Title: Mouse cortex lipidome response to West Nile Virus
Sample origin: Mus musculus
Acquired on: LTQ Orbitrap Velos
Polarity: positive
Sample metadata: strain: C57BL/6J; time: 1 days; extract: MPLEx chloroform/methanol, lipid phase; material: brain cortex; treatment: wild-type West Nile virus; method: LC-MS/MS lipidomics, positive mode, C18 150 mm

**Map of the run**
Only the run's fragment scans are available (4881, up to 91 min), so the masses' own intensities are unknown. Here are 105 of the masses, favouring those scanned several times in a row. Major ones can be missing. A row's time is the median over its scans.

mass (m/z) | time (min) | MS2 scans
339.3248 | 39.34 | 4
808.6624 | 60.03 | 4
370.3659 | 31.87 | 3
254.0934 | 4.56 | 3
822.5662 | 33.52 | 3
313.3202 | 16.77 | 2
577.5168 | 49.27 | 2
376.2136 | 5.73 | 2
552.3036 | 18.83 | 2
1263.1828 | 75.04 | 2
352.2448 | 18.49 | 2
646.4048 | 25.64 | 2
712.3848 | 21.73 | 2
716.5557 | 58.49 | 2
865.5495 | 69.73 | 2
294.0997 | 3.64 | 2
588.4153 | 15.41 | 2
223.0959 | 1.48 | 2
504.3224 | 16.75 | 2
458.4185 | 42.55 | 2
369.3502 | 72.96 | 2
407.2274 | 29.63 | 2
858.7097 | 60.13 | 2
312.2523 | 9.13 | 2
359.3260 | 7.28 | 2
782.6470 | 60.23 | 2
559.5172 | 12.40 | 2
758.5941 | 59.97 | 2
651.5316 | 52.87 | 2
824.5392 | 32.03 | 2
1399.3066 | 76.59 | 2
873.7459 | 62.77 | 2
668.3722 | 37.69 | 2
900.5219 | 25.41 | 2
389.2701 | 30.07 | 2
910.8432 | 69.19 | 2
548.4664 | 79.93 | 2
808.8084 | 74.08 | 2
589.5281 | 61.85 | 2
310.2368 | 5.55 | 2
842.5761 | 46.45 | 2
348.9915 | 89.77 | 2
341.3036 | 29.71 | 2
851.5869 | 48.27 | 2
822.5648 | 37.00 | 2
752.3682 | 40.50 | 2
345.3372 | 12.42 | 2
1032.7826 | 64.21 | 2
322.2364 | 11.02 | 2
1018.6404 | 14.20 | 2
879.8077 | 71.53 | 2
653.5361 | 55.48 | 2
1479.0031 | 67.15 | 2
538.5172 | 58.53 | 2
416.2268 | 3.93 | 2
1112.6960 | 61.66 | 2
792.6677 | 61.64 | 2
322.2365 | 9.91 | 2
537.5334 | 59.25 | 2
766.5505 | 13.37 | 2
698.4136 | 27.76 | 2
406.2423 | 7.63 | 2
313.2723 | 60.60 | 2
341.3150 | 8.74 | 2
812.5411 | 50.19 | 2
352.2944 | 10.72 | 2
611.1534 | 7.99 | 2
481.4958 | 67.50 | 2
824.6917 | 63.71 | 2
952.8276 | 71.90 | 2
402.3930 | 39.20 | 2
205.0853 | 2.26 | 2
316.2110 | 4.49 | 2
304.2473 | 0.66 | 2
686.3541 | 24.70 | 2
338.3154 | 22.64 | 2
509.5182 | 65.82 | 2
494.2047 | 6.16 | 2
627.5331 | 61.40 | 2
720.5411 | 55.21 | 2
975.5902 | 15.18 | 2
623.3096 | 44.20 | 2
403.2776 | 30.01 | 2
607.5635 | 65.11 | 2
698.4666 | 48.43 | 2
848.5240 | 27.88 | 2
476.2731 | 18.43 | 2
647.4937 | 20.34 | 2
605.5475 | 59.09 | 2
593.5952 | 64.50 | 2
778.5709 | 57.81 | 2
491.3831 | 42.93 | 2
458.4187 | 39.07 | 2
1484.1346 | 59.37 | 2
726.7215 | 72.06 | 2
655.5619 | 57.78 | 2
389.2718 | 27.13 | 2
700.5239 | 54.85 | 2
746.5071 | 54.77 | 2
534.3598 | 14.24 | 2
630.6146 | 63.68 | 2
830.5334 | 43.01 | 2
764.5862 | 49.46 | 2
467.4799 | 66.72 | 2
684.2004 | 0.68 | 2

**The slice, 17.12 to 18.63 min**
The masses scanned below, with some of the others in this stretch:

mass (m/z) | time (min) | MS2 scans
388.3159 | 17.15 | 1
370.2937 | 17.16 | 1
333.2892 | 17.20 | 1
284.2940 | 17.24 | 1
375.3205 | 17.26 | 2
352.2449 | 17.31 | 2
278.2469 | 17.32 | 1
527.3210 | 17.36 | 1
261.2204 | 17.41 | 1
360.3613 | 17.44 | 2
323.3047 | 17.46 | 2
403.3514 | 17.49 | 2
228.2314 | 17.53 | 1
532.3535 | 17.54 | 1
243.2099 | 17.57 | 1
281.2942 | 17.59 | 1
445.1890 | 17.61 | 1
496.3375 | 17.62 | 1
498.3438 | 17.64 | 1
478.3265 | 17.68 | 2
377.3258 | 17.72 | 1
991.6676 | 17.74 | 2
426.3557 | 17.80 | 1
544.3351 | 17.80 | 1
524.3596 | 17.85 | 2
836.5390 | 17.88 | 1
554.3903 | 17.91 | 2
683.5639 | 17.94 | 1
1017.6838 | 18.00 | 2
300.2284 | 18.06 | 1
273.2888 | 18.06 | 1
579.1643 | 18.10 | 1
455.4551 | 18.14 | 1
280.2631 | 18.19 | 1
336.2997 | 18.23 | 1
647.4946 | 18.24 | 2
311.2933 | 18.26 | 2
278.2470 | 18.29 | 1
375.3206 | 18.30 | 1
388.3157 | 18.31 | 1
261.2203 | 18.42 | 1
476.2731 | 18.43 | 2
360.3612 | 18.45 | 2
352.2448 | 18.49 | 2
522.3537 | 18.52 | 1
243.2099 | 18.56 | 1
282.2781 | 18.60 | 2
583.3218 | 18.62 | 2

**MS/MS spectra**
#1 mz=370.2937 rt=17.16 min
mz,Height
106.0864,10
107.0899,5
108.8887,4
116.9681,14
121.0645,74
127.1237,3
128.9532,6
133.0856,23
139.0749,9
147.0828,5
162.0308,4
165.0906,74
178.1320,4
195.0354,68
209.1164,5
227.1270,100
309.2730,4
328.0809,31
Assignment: Likely formula C21H36O4 ([M+NH4]+, ion C21H40NO4+). Estimated probability 0.93.
Peaks:
  121.0645 C8H9O+
  139.0749 C8H11O2+
  165.0906 C10H13O2+
  227.1270 C12H19O4+

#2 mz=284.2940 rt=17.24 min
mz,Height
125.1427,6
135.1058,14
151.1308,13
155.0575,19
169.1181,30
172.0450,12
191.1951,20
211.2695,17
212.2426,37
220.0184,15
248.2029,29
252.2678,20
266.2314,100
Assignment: Best ion formula, uncertain: C18H38NO+.

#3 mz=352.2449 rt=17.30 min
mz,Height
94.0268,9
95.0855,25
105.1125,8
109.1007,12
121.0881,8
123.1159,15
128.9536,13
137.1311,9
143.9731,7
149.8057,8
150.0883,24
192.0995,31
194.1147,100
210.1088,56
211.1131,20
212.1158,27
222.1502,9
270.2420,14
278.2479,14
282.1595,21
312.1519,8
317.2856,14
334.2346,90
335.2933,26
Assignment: Losses from the precursor: H2O to 334.2346. Fragments with one fitting formula: 109.1007 C8H13+, 95.0855 C7H11+.

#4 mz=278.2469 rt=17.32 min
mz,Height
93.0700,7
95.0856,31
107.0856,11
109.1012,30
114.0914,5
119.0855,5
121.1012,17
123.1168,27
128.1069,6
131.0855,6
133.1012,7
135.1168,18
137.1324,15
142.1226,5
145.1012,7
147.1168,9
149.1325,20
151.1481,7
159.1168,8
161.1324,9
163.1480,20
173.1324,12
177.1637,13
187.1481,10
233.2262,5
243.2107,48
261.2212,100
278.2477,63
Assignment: The ion is C18H32NO+. Estimated probability 0.98.
Peaks:
  93.0700 C7H9+
  95.0856 C7H11+
  107.0856 C8H11+
  109.1012 C8H13+
  114.0914 C6H12NO+
  119.0855 C9H11+
  121.1012 C9H13+
  123.1168 C9H15+
  128.1069 C7H14NO+
  131.0855 C10H11+
  133.1012 C10H13+
  135.1168 C10H15+
  137.1324 C10H17+
  142.1226 C8H16NO+
  145.1012 C11H13+
  147.1168 C11H15+
  149.1325 C11H17+
  151.1481 C11H19+
  161.1324 C12H17+
  163.1480 C12H19+
  177.1637 C13H21+
  233.2262 C17H29+ (CH3NO lost)
  243.2107 C18H27+ (H2O + NH3 lost)
  261.2212 C18H29O+ (NH3 lost)
  278.2477 precursor

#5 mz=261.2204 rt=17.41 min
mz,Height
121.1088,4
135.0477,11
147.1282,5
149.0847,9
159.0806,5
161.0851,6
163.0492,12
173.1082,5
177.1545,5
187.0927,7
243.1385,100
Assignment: The ion is C18H29O+. A better scan would help confirm this. Some main peaks are unassigned, so the spectrum may be mixed.

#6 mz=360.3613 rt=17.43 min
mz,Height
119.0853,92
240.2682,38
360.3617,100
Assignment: Tentatively (4-ethylphenyl)methyl-dimethyl-tetradecylazanium, CCCCCCCCCCCCCC[N+](C)(C)Cc1ccc(CC)cc1 or a related isomer (C25H46N, [M]+). Estimated probability 0.52. Likely class: Benzene and substituted derivatives.
Structure candidates for C25H46N [M]+, most likely first:
  (4-ethylphenyl)methyl-dimethyl-tetradecylazanium, CCCCCCCCCCCCCC[N+](C)(C)Cc1ccc(CC)cc1: 0.37
  something else: 0.63
Peaks:
  119.0853 C9H11+
  240.2682 C16H34N+
  360.3617 precursor

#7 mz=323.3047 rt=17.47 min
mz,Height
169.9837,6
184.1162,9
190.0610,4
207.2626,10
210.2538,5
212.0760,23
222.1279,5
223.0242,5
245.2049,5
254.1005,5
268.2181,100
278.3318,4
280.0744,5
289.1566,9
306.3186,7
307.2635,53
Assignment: The ion is C20H39N2O+. A better scan would help confirm this. Some main peaks are unassigned, so the spectrum may be mixed.

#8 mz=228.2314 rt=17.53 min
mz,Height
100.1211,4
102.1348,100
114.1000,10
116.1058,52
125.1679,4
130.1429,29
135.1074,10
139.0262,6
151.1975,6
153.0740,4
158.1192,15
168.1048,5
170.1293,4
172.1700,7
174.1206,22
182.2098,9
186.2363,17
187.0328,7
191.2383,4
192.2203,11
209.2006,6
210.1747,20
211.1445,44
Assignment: Best ion formula, uncertain: C14H30NO+. A better scan would help confirm this. Some main peaks are unassigned, so the spectrum may be mixed.

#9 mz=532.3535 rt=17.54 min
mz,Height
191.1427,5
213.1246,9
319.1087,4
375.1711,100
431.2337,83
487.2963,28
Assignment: Losses from the precursor: C2H7N to 487.2963. Tentative formulas, best first: C31H51NO4P+, score 0.25.

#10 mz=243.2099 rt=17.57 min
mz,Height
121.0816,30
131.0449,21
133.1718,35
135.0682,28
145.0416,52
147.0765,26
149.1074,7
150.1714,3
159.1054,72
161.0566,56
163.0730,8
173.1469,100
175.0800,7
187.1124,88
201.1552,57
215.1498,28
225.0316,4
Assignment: The ion is C18H27+. A better scan would help confirm this. Some main peaks are unassigned, so the spectrum may be mixed.

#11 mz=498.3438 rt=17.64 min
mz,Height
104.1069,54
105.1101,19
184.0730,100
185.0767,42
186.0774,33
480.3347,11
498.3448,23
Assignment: Best ion formula, uncertain: C24H51NO7P+. Estimated probability 0.86. Likely class: Glycerophospholipids. The selected precursor is its M+2 isotope peak.

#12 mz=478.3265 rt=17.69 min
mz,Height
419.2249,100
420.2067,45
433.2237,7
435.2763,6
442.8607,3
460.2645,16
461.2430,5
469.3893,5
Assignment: The ion is C24H49NO6P+. A better scan would help confirm this.

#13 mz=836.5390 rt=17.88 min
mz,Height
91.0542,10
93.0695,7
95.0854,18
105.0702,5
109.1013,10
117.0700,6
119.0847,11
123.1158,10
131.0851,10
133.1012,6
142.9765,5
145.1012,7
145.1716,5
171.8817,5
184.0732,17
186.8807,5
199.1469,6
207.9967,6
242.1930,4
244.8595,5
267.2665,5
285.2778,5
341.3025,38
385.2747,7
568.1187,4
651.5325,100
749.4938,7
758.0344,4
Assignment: Level 3: PS 40:6 | C46H78NO10P | [M+H]+.
Peaks:
  91.0542 C7H7+
  93.0695 C7H9+
  95.0854 C7H11+
  105.0702 C8H9+
  109.1013 C8H13+
  117.0700 C9H9+
  119.0847 C9H11+
  123.1158 C9H15+
  131.0851 C10H11+
  133.1012 C10H13+
  145.1012 C11H13+
  199.1469 C15H19+
  285.2778 C18H37O2+
  385.2747 C25H37O3+

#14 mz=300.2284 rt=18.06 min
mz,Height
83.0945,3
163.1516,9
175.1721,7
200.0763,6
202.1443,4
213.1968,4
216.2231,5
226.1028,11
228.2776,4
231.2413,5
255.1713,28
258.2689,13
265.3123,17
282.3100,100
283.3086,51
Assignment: The ion is C18H31NNaO+. This ion alone may not settle the call. Some main peaks are unassigned, so the spectrum may be mixed.

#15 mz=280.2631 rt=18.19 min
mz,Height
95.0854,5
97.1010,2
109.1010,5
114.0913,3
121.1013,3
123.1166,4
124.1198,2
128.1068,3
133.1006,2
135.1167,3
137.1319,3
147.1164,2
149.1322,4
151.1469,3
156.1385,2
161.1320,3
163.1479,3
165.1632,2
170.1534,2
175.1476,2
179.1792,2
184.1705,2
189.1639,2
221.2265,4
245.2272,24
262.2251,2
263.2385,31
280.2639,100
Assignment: Best ion formula, uncertain: C18H34NO+.

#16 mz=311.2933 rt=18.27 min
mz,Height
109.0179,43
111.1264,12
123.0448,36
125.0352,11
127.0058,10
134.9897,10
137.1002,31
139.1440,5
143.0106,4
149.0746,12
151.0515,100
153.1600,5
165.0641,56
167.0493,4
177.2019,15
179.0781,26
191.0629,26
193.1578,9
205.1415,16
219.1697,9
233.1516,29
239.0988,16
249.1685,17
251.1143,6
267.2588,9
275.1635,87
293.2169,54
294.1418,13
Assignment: Best ion formula, uncertain: C20H39O2+. Some main peaks are unassigned, so the spectrum may be mixed.

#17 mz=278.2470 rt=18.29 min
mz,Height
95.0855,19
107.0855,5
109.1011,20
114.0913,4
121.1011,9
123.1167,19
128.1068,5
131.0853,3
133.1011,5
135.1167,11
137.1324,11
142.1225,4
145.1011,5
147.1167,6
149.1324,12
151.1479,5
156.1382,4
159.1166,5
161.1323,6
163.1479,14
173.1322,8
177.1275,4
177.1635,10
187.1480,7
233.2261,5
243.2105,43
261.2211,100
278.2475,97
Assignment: The ion is C18H32NO+. Estimated probability 0.98.
Peaks:
  95.0855 C7H11+
  107.0855 C8H11+
  109.1011 C8H13+
  121.1011 C9H13+
  123.1167 C9H15+
  128.1068 C7H14NO+
  133.1011 C10H13+
  135.1167 C10H15+
  137.1324 C10H17+
  142.1225 C8H16NO+
  145.1011 C11H13+
  147.1167 C11H15+
  149.1324 C11H17+
  151.1479 C11H19+
  156.1382 C9H18NO+
  161.1323 C12H17+
  163.1479 C12H19+
  177.1635 C13H21+
  233.2261 C17H29+ (CH3NO lost)
  243.2105 C18H27+ (H2O + NH3 lost)
  261.2211 C18H29O+ (NH3 lost)
  278.2475 precursor

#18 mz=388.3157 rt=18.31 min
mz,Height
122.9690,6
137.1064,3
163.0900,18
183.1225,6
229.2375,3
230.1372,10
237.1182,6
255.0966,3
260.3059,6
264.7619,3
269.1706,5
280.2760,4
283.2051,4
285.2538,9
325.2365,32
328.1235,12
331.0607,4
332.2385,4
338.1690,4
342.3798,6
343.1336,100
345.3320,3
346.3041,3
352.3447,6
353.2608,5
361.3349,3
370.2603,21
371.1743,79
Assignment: Best ion formula, uncertain: C20H42N3O4+. A better scan would help confirm this. Some main peaks are unassigned, so the spectrum may be mixed.

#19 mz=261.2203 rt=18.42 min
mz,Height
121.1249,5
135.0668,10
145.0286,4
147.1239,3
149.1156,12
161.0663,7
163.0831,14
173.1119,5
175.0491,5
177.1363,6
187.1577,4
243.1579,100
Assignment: The ion is C18H29O+. A better scan would help confirm this. Some main peaks are unassigned, so the spectrum may be mixed.

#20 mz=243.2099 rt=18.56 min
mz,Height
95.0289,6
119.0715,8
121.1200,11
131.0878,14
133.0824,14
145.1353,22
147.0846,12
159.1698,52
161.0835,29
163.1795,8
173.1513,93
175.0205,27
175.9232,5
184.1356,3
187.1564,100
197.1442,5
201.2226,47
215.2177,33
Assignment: The ion is C18H27+. A better scan would help confirm this. Some main peaks are unassigned, so the spectrum may be mixed.

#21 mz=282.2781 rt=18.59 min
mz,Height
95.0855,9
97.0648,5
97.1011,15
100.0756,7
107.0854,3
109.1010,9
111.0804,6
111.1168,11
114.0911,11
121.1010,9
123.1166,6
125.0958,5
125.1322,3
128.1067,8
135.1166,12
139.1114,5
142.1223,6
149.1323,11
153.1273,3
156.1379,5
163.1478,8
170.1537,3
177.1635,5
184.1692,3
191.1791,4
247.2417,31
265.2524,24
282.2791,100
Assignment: A weak lead: FA 18:1 amide, C18H35NO, [M+H]+. Estimated probability 0.53.
Peaks:
  95.0855 C7H11+
  97.0648 C6H9O+
  97.1011 C7H13+
  100.0756 C5H10NO+
  107.0854 C8H11+
  109.1010 C8H13+
  111.0804 C7H11O+
  111.1168 C8H15+
  114.0911 C6H12NO+
  121.1010 C9H13+
  123.1166 C9H15+
  125.0958 C8H13O+
  125.1322 C9H17+
  128.1067 C7H14NO+
  135.1166 C10H15+
  139.1114 C9H15O+
  142.1223 C8H16NO+
  149.1323 C11H17+
  153.1273 C10H17O+
  156.1379 C9H18NO+
  170.1537 C10H20NO+
  184.1692 C11H22NO+ (C7H14 lost)
  247.2417 C18H31+ (H2O + NH3 lost)
  265.2524 C18H33O+ (NH3 lost)
  282.2791 precursor

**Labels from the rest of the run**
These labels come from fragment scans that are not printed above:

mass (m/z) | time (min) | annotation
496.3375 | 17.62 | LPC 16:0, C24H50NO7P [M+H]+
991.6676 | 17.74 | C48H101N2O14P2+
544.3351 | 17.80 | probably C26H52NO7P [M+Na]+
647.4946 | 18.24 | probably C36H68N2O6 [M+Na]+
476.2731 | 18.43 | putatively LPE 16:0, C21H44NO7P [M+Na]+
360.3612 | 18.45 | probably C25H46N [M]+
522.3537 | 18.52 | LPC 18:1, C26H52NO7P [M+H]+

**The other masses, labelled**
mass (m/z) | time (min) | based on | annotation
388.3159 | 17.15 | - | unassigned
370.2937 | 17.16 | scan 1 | probably C21H36O4 [M+NH4]+
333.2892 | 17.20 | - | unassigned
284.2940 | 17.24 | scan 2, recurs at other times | tentatively C18H38NO+ (perhaps background, or a peak's tail)
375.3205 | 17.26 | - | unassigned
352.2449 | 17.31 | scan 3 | unassigned
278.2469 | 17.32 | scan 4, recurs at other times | C18H32NO+ (perhaps background, or a peak's tail)
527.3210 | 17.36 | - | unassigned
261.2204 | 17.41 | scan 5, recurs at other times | probably C18H29O+ (the spectrum may be mixed) (perhaps background, or a peak's tail)
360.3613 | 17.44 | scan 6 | tentatively (4-ethylphenyl)methyl-dimethyl-tetradecylazanium or an isomer, C25H46N [M]+, usually a lab contaminant
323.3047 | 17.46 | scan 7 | probably C20H39N2O+ (the spectrum may be mixed)
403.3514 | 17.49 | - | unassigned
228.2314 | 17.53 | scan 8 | tentatively C14H30NO+ (the spectrum may be mixed)
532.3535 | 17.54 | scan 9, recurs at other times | unassigned (perhaps background, or a peak's tail)
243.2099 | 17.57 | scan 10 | probably C18H27+ (the spectrum may be mixed)
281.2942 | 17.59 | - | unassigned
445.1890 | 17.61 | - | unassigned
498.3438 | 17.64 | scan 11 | perhaps an isotope peak of C24H51NO7P+
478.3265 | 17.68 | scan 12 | probably C24H49NO6P+
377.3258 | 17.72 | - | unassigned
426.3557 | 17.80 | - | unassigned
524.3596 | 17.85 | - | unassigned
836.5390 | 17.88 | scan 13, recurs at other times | PS 40:6, C46H78NO10P [M+H]+ (perhaps background, or a peak's tail)
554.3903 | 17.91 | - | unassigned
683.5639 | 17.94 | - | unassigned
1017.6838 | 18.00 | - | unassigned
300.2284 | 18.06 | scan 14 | probably C18H31NNaO+ (the spectrum may be mixed)
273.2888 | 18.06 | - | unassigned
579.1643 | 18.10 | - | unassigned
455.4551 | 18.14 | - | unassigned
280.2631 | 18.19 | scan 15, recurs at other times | tentatively C18H34NO+ (perhaps background, or a peak's tail)
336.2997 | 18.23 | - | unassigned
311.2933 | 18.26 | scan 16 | tentatively C20H39O2+ (the spectrum may be mixed)
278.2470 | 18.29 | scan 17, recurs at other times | C18H32NO+ (perhaps background, or a peak's tail)
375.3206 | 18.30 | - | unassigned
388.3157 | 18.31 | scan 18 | tentatively C20H42N3O4+ (the spectrum may be mixed)
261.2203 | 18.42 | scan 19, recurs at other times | probably C18H29O+ (the spectrum may be mixed) (perhaps background, or a peak's tail)
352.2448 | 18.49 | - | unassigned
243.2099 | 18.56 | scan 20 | probably C18H27+ (the spectrum may be mixed)
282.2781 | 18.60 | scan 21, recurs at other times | tentatively FA 18:1 amide, C18H35NO [M+H]+, usually a lab contaminant (perhaps background, or a peak's tail)
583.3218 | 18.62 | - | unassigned